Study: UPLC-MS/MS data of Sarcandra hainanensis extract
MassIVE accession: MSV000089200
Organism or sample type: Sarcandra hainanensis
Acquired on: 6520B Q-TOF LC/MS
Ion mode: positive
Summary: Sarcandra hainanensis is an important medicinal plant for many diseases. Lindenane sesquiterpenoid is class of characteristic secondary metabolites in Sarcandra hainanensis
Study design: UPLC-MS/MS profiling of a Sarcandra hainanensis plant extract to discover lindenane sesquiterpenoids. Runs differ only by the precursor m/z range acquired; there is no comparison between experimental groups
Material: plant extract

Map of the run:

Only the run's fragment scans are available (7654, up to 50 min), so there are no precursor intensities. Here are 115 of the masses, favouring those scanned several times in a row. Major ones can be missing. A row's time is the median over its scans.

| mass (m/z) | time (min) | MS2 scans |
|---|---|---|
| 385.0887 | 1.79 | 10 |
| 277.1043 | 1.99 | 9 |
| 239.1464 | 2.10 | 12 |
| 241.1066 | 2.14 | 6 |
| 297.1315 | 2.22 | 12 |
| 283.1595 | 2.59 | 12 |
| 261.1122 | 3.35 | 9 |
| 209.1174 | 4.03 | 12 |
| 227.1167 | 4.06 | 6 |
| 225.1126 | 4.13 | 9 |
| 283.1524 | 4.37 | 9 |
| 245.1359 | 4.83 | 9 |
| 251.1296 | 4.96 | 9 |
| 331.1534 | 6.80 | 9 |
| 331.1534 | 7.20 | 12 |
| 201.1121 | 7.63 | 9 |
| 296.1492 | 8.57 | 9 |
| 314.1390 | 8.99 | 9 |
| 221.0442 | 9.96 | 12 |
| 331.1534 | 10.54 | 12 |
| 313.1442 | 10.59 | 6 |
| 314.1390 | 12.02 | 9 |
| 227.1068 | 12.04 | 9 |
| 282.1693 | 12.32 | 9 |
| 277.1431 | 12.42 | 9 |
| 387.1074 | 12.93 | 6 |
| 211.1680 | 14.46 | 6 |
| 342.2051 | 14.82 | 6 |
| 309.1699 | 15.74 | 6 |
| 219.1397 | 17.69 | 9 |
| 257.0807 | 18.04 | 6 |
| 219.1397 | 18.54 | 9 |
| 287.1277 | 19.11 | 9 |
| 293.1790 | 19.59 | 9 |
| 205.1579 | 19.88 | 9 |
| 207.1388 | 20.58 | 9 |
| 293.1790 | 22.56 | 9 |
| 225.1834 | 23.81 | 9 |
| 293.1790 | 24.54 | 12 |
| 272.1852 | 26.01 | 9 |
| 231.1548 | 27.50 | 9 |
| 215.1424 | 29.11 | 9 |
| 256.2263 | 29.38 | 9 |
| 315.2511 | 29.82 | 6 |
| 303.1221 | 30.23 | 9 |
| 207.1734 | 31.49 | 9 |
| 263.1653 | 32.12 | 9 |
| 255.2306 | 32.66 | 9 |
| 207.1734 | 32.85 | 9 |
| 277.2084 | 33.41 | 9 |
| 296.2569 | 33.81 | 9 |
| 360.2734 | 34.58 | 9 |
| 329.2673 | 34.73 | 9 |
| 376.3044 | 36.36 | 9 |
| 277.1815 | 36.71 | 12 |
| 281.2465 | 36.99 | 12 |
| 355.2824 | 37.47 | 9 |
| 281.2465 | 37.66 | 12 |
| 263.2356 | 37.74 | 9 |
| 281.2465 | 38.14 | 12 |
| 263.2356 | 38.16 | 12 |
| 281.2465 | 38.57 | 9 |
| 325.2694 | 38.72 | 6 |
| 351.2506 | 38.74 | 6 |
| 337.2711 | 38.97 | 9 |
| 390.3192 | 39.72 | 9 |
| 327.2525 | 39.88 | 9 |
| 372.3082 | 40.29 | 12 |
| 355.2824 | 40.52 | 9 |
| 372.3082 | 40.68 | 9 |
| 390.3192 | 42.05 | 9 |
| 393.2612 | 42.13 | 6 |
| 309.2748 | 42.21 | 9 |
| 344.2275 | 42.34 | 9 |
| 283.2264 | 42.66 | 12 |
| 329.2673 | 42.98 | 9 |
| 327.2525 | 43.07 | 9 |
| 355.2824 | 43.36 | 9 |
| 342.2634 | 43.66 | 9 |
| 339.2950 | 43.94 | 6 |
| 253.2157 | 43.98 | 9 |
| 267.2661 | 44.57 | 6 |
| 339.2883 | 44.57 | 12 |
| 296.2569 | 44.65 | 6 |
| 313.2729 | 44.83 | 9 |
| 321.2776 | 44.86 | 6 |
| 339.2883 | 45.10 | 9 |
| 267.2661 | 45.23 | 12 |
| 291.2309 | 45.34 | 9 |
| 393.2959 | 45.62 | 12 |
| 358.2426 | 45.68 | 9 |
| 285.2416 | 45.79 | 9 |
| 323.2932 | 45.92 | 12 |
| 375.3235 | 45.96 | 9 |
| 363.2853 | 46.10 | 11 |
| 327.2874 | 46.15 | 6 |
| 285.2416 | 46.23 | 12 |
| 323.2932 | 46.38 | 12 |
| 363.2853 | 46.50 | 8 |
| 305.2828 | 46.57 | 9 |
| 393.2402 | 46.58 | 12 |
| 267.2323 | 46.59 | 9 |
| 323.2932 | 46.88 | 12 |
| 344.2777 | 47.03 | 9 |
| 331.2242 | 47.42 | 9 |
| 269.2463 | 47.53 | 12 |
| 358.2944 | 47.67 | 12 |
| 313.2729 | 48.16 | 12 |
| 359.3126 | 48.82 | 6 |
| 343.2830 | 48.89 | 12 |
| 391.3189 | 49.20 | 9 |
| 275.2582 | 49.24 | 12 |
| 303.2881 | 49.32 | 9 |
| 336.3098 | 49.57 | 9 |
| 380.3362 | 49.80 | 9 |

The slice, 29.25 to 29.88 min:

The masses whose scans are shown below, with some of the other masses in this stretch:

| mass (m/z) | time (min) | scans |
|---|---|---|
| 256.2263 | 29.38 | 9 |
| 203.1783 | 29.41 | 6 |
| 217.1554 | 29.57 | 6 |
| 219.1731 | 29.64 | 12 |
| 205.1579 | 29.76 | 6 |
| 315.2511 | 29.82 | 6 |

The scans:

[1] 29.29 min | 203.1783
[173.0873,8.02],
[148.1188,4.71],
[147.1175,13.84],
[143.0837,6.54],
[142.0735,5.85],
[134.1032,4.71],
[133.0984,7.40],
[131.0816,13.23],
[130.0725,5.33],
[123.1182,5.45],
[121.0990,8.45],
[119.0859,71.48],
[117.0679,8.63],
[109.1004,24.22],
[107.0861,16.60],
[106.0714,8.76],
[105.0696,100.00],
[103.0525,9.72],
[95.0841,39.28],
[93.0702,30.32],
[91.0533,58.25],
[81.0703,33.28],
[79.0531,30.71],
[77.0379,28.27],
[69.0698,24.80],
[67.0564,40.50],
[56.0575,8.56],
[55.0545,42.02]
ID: Ion formula C15H23+; adduct and structure open.
Peak assignments: 147.1175 C11H15+ | 119.0859 C9H11+ | 117.0679 C9H9+ | 109.1004 C8H13+ | 107.0861 C8H11+ | 105.0696 C8H9+ | 103.0525 C8H7+ | 95.0841 C7H11+ | 93.0702 C7H9+ | 91.0533 C7H7+ | 81.0703 C6H9+ | 79.0531 C6H7+ | 77.0379 C6H5+ | 69.0698 C5H9+ | 55.0545 C4H7+

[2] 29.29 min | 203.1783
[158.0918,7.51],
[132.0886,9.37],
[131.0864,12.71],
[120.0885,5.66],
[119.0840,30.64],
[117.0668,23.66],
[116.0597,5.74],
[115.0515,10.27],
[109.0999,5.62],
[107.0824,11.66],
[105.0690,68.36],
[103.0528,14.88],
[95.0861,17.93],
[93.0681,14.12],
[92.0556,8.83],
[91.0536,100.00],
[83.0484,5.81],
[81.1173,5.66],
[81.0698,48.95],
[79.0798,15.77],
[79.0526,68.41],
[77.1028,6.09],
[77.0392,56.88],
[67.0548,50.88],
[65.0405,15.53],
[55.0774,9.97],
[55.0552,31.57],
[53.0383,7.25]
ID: Ion formula C15H23+; adduct and structure open.
Peak assignments: 119.0840 C9H11+ | 109.0999 C8H13+ | 105.0690 C8H9+ | 103.0528 C8H7+ | 95.0861 C7H11+ | 93.0681 C7H9+ | 91.0536 C7H7+ | 81.0698 C6H9+ | 79.0526 C6H7+ | 77.0392 C6H5+ | 67.0548 C5H7+ | 55.0552 C4H7+ | 53.0383 C4H5+

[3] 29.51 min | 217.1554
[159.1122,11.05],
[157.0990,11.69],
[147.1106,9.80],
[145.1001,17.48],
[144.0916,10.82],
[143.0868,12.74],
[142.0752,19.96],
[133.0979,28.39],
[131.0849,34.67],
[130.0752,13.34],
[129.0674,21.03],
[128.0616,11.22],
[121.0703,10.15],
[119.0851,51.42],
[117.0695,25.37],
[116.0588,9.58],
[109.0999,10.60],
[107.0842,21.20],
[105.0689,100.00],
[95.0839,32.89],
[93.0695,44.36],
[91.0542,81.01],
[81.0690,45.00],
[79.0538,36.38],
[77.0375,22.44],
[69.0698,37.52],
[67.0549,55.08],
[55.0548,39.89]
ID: Ion formula C15H21O+; adduct and structure open.
Peak assignments: 157.0990 C12H13+ | 119.0851 C9H11+ | 117.0695 C9H9+ | 109.0999 C8H13+ | 107.0842 C8H11+ | 105.0689 C8H9+ | 95.0839 C7H11+ | 93.0695 C7H9+ | 91.0542 C7H7+ | 81.0690 C6H9+ | 79.0538 C6H7+ | 77.0375 C6H5+ | 69.0698 C5H9+ | 67.0549 C5H7+ | 55.0548 C4H7+

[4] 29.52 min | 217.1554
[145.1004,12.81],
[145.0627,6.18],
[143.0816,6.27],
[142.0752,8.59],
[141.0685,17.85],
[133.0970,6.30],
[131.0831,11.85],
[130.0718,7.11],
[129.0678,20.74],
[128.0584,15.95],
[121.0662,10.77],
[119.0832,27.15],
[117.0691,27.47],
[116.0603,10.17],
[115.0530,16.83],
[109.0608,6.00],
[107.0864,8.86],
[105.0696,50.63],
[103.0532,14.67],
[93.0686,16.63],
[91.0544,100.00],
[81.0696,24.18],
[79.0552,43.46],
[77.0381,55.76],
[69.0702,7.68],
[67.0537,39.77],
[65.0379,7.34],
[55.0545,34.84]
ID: Ion formula C15H21O+; adduct and structure open.
Peak assignments: 145.0627 C10H9O+ | 117.0691 C9H9+ | 115.0530 C9H7+ | 107.0864 C8H11+ | 105.0696 C8H9+ | 103.0532 C8H7+ | 93.0686 C7H9+ | 91.0544 C7H7+ | 81.0696 C6H9+ | 79.0552 C6H7+ | 77.0381 C6H5+ | 69.0702 C5H9+ | 67.0537 C5H7+ | 65.0379 C5H5+ | 55.0545 C4H7+

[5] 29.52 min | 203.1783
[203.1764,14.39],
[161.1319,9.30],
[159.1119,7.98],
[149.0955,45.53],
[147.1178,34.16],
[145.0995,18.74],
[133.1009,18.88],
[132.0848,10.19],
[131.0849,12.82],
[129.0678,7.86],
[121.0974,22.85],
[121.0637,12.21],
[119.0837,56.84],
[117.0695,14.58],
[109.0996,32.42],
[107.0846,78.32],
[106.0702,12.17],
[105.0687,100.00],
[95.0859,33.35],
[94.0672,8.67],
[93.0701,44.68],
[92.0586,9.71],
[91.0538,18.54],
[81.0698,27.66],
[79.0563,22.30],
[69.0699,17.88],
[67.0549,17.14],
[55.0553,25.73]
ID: Ion formula C15H23+; adduct and structure open.
Peak assignments: 203.1764 precursor | 161.1319 C12H17+ | 119.0837 C9H11+ | 117.0695 C9H9+ | 109.0996 C8H13+ | 107.0846 C8H11+ | 105.0687 C8H9+ | 95.0859 C7H11+ | 93.0701 C7H9+ | 91.0538 C7H7+ | 81.0698 C6H9+ | 69.0699 C5H9+ | 67.0549 C5H7+ | 55.0553 C4H7+

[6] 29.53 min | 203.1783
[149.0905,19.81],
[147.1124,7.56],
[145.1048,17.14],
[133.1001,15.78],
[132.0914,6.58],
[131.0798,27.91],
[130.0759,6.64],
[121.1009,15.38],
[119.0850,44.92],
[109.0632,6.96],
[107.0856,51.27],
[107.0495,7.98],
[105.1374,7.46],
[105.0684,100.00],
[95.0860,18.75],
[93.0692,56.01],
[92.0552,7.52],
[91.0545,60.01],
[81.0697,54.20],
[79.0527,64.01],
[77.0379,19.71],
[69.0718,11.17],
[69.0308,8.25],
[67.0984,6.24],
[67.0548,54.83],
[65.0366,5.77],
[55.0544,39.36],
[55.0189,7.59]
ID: Ion formula C15H23+; adduct and structure open.
Peak assignments: 119.0850 C9H11+ | 107.0856 C8H11+ | 105.0684 C8H9+ | 95.0860 C7H11+ | 93.0692 C7H9+ | 91.0545 C7H7+ | 81.0697 C6H9+ | 79.0527 C6H7+ | 77.0379 C6H5+ | 67.0548 C5H7+ | 55.0544 C4H7+

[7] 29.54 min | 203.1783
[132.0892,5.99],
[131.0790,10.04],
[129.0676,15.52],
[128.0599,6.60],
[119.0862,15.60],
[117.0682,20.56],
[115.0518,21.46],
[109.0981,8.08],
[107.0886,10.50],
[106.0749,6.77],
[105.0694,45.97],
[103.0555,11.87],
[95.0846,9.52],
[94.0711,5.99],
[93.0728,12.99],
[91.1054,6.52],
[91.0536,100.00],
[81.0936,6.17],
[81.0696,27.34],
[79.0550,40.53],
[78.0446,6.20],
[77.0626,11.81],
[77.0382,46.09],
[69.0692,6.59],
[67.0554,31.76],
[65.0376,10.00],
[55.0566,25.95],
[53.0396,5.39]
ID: Ion formula C15H23+; adduct and structure open.
Peak assignments: 119.0862 C9H11+ | 117.0682 C9H9+ | 105.0694 C8H9+ | 95.0846 C7H11+ | 91.0536 C7H7+ | 81.0696 C6H9+ | 79.0550 C6H7+ | 77.0382 C6H5+ | 69.0692 C5H9+ | 67.0554 C5H7+ | 65.0376 C5H5+ | 53.0396 C4H5+

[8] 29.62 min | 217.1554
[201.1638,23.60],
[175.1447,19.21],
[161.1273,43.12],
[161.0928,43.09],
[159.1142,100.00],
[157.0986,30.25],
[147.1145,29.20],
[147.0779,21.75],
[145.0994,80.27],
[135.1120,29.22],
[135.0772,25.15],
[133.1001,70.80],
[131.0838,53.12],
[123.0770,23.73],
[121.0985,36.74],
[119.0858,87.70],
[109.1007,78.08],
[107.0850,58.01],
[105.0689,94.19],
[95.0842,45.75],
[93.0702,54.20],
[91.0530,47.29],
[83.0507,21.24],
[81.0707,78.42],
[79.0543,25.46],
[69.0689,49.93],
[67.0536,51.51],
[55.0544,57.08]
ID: Ion formula C15H21O+; adduct and structure open.
Peak assignments: 119.0858 C9H11+ | 109.1007 C8H13+ | 107.0850 C8H11+ | 105.0689 C8H9+ | 95.0842 C7H11+ | 93.0702 C7H9+ | 91.0530 C7H7+ | 81.0707 C6H9+ | 79.0543 C6H7+ | 69.0689 C5H9+ | 67.0536 C5H7+ | 55.0544 C4H7+

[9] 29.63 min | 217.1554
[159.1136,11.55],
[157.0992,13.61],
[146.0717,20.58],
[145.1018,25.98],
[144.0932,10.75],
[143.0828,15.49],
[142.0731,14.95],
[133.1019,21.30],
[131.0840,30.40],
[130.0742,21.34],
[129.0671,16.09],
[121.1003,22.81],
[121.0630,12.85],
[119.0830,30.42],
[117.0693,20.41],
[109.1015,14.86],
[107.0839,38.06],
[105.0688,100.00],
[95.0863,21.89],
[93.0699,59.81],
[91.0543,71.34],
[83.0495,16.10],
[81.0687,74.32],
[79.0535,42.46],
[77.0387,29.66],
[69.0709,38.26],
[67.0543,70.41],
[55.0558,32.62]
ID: Ion formula C15H21O+; adduct and structure open.
Peak assignments: 157.0992 C12H13+ | 121.0630 C8H9O+ | 117.0693 C9H9+ | 109.1015 C8H13+ | 107.0839 C8H11+ | 105.0688 C8H9+ | 95.0863 C7H11+ | 93.0699 C7H9+ | 91.0543 C7H7+ | 83.0495 C5H7O+ | 81.0687 C6H9+ | 79.0535 C6H7+ | 77.0387 C6H5+ | 69.0709 C5H9+ | 67.0543 C5H7+

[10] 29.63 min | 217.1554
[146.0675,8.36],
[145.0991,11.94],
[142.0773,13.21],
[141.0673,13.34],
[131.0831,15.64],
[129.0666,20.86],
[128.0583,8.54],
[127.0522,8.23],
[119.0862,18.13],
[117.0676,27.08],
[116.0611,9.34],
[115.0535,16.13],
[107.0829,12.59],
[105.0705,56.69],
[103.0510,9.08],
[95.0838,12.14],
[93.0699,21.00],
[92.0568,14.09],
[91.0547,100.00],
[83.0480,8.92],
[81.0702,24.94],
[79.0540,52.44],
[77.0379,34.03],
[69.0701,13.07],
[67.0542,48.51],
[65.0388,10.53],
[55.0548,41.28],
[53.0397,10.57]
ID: Ion formula C15H21O+; adduct and structure open.
Peak assignments: 119.0862 C9H11+ | 115.0535 C9H7+ | 105.0705 C8H9+ | 95.0838 C7H11+ | 93.0699 C7H9+ | 91.0547 C7H7+ | 83.0480 C5H7O+ | 81.0702 C6H9+ | 79.0540 C6H7+ | 77.0379 C6H5+ | 69.0701 C5H9+ | 67.0542 C5H7+ | 65.0388 C5H5+ | 55.0548 C4H7+ | 53.0397 C4H5+

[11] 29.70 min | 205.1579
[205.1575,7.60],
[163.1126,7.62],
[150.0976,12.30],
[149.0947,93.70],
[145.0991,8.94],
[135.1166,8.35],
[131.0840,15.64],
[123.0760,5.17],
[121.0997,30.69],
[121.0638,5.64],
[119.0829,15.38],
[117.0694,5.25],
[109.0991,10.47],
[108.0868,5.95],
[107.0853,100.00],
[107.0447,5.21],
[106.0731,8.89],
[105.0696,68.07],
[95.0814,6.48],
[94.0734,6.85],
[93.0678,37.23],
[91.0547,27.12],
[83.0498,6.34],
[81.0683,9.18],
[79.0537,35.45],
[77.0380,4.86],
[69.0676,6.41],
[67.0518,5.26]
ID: Ion formula C14H21O+; adduct and structure open.
Peak assignments: 205.1575 precursor | 149.0947 C10H13O+ | 135.1166 C10H15+ | 121.0638 C8H9O+ | 117.0694 C9H9+ | 109.0991 C8H13+ | 107.0853 C8H11+ | 105.0696 C8H9+ | 93.0678 C7H9+ | 91.0547 C7H7+ | 83.0498 C5H7O+ | 81.0683 C6H9+ | 79.0537 C6H7+ | 77.0380 C6H5+

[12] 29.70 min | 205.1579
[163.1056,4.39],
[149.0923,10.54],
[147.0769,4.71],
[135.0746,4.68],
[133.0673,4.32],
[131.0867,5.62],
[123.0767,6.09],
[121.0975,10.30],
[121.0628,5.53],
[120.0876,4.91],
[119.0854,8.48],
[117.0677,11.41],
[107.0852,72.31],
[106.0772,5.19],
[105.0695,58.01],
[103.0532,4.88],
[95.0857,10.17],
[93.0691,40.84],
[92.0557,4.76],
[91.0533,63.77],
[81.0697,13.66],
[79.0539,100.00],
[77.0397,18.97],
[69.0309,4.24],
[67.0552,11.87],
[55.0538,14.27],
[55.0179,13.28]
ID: Ion formula C14H21O+; adduct and structure open.
Peak assignments: 121.0628 C8H9O+ | 119.0854 C9H11+ | 107.0852 C8H11+ | 105.0695 C8H9+ | 103.0532 C8H7+ | 95.0857 C7H11+ | 93.0691 C7H9+ | 91.0533 C7H7+ | 81.0697 C6H9+ | 79.0539 C6H7+ | 77.0397 C6H5+ | 67.0552 C5H7+ | 55.0538 C4H7+ | 55.0179 C3H3O+

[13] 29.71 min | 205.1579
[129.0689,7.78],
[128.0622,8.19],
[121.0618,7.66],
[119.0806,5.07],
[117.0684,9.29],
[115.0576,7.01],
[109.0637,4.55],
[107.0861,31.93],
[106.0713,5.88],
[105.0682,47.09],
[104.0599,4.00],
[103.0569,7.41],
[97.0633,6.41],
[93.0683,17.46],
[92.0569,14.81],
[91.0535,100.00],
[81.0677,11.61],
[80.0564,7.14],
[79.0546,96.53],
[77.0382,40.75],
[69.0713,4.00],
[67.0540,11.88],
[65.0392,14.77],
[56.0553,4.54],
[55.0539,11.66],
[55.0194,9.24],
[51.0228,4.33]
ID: Ion formula C14H21O+; adduct and structure open.
Peak assignments: 117.0684 C9H9+ | 109.0637 C7H9O+ | 107.0861 C8H11+ | 105.0682 C8H9+ | 97.0633 C6H9O+ | 93.0683 C7H9+ | 91.0535 C7H7+ | 79.0546 C6H7+ | 77.0382 C6H5+ | 67.0540 C5H7+ | 65.0392 C5H5+ | 55.0539 C4H7+ | 51.0228 C4H3+

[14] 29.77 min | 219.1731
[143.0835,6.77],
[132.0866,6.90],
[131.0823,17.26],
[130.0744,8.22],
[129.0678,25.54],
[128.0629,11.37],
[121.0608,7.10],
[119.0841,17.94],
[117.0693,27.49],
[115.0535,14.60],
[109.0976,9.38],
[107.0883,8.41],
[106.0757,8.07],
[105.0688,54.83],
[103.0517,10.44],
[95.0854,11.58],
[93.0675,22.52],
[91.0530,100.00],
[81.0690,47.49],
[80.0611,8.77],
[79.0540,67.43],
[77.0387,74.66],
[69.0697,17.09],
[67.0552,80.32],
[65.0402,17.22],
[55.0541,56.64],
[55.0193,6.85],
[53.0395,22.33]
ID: Ion formula C15H23O+; adduct and structure open.
Peak assignments: 119.0841 C9H11+ | 117.0693 C9H9+ | 115.0535 C9H7+ | 105.0688 C8H9+ | 95.0854 C7H11+ | 91.0530 C7H7+ | 81.0690 C6H9+ | 79.0540 C6H7+ | 77.0387 C6H5+ | 69.0697 C5H9+ | 67.0552 C5H7+ | 55.0541 C4H7+ | 53.0395 C4H5+

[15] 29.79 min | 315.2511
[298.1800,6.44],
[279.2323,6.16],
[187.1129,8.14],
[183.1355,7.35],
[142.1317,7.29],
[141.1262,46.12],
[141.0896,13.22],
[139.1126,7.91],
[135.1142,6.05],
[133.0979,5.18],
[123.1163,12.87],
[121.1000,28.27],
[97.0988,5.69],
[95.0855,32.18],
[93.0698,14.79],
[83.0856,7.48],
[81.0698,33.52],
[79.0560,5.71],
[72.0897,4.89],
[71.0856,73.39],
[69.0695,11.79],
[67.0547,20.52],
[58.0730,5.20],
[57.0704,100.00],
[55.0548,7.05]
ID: C18H35O4+; most likely C18H34O4 as [M+H]+. No structure assigned.
Peak assignments: 279.2323 C18H31O2+ | 183.1355 C11H19O2+ | 141.1262 C9H17O+ | 141.0896 C8H13O2+ | 139.1126 C9H15O+ | 123.1163 C9H15+ | 95.0855 C7H11+ | 93.0698 C7H9+ | 83.0856 C6H11+ | 81.0698 C6H9+ | 71.0856 C5H11+ | 69.0695 C5H9+ | 67.0547 C5H7+ | 57.0704 C4H9+ | 55.0548 C4H7+

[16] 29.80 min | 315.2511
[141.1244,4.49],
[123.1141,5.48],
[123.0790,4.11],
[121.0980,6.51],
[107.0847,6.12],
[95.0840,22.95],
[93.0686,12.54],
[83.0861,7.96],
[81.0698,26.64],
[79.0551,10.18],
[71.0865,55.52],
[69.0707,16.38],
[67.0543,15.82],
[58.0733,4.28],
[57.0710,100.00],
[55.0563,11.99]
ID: C18H35O4+; most likely C18H34O4 as [M+H]+. No structure assigned. This scan alone may not settle the call.
Peak assignments: 123.0790 C8H11O+ | 107.0847 C8H11+ | 95.0840 C7H11+ | 93.0686 C7H9+ | 83.0861 C6H11+ | 81.0698 C6H9+ | 79.0551 C6H7+ | 71.0865 C5H11+ | 69.0707 C5H9+ | 67.0543 C5H7+ | 57.0710 C4H9+

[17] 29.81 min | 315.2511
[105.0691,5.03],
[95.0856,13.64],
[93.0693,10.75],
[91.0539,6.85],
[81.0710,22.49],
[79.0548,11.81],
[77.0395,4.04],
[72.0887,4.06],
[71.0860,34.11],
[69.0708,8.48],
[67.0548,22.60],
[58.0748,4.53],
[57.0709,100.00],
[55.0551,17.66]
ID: C18H35O4+; most likely C18H34O4 as [M+H]+. No structure assigned. This scan alone may not settle the call.
Peak assignments: 105.0691 C8H9+ | 95.0856 C7H11+ | 93.0693 C7H9+ | 91.0539 C7H7+ | 81.0710 C6H9+ | 79.0548 C6H7+ | 77.0395 C6H5+ | 71.0860 C5H11+ | 69.0708 C5H9+ | 67.0548 C5H7+ | 57.0709 C4H9+ | 55.0551 C4H7+

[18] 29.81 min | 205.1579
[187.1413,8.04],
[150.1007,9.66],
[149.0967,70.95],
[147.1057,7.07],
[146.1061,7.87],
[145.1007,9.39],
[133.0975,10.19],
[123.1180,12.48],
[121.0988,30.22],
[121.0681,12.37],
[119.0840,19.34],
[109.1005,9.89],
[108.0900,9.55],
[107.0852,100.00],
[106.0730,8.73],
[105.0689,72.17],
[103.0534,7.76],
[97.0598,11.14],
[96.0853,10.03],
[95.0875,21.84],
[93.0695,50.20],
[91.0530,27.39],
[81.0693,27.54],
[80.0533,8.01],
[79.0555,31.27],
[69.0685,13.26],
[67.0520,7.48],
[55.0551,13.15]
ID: Ion formula C14H21O+; adduct and structure open.
Peak assignments: 149.0967 C10H13O+ | 119.0840 C9H11+ | 109.1005 C8H13+ | 107.0852 C8H11+ | 105.0689 C8H9+ | 103.0534 C8H7+ | 93.0695 C7H9+ | 91.0530 C7H7+ | 81.0693 C6H9+ | 69.0685 C5H9+ | 55.0551 C4H7+

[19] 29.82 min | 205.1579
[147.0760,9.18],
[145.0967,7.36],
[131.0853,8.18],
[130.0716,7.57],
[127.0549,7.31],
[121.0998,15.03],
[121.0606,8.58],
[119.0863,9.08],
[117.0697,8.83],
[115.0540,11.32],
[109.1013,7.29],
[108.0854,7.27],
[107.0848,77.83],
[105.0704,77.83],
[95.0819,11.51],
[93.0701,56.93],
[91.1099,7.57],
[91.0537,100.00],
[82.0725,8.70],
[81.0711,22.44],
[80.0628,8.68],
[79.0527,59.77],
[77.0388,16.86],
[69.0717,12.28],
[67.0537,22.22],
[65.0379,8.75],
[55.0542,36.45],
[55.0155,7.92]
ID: Ion formula C14H21O+; adduct and structure open.
Peak assignments: 119.0863 C9H11+ | 117.0697 C9H9+ | 109.1013 C8H13+ | 107.0848 C8H11+ | 105.0704 C8H9+ | 93.0701 C7H9+ | 91.0537 C7H7+ | 79.0527 C6H7+ | 77.0388 C6H5+ | 67.0537 C5H7+ | 65.0379 C5H5+ | 55.0542 C4H7+

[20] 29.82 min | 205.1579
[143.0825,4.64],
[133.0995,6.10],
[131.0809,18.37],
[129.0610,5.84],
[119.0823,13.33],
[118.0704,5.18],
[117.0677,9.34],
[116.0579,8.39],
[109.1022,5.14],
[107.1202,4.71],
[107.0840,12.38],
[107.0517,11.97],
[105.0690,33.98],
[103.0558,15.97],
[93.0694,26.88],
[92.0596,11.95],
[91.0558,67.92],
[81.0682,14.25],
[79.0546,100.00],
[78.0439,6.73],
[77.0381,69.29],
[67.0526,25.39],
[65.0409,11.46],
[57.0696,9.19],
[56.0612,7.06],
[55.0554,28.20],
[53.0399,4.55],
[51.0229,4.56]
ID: Ion formula C14H21O+; adduct and structure open.
Peak assignments: 109.1022 C8H13+ | 107.0840 C8H11+ | 105.0690 C8H9+ | 93.0694 C7H9+ | 81.0682 C6H9+ | 79.0546 C6H7+ | 77.0381 C6H5+ | 67.0526 C5H7+ | 57.0696 C4H9+ | 55.0554 C4H7+ | 53.0399 C4H5+ | 51.0229 C4H3+

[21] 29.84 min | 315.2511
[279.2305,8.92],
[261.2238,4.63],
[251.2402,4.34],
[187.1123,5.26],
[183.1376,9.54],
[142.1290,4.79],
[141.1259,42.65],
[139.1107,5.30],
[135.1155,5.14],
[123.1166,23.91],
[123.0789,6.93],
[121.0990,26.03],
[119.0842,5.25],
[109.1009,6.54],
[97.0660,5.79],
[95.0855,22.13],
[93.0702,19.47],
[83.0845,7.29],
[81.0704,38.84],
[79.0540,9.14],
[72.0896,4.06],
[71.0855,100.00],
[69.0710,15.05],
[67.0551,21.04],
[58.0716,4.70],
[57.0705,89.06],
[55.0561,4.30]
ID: C18H35O4+; most likely C18H34O4 as [M+H]+. No structure assigned.
Peak assignments: 279.2305 C18H31O2+ | 183.1376 C11H19O2+ | 141.1259 C9H17O+ | 139.1107 C9H15O+ | 135.1155 C10H15+ | 123.1166 C9H15+ | 123.0789 C8H11O+ | 119.0842 C9H11+ | 109.1009 C8H13+ | 95.0855 C7H11+ | 93.0702 C7H9+ | 83.0845 C6H11+ | 81.0704 C6H9+ | 79.0540 C6H7+ | 71.0855 C5H11+ | 69.0710 C5H9+ | 67.0551 C5H7+ | 57.0705 C4H9+

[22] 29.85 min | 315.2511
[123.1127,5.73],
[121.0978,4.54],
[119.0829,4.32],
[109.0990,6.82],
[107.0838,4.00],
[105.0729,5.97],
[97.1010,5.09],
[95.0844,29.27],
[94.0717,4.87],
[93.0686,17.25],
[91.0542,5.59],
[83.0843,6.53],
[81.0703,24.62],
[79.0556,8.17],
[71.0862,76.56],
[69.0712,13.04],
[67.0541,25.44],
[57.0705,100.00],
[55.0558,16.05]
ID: C18H35O4+; most likely C18H34O4 as [M+H]+. No structure assigned. This scan alone may not settle the call.
Peak assignments: 107.0838 C8H11+ | 97.1010 C7H13+ | 95.0844 C7H11+ | 93.0686 C7H9+ | 91.0542 C7H7+ | 83.0843 C6H11+ | 81.0703 C6H9+ | 71.0862 C5H11+ | 67.0541 C5H7+ | 57.0705 C4H9+

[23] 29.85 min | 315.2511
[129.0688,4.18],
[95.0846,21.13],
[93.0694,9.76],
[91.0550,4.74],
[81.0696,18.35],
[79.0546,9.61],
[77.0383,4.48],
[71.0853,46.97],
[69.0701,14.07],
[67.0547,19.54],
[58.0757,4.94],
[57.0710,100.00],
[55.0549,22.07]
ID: C18H35O4+; most likely C18H34O4 as [M+H]+. No structure assigned. This scan alone may not settle the call.
Peak assignments: 95.0846 C7H11+ | 93.0694 C7H9+ | 91.0550 C7H7+ | 81.0696 C6H9+ | 79.0546 C6H7+ | 77.0383 C6H5+ | 71.0853 C5H11+ | 69.0701 C5H9+ | 67.0547 C5H7+ | 57.0710 C4H9+ | 55.0549 C4H7+

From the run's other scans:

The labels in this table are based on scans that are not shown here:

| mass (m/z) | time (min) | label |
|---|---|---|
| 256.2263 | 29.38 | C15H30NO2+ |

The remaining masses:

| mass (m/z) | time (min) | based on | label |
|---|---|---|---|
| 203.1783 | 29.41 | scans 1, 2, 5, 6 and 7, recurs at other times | C15H23+ (perhaps background, or a peak's tail) |
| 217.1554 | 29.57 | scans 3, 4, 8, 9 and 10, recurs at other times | C15H21O+ (perhaps background, or a peak's tail) |
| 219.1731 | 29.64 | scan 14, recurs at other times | C15H23O+ (perhaps background, or a peak's tail) |
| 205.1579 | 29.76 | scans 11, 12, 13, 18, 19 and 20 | C14H21O+ |
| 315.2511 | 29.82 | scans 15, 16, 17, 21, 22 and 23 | probably C18H34O4 [M+H]+ |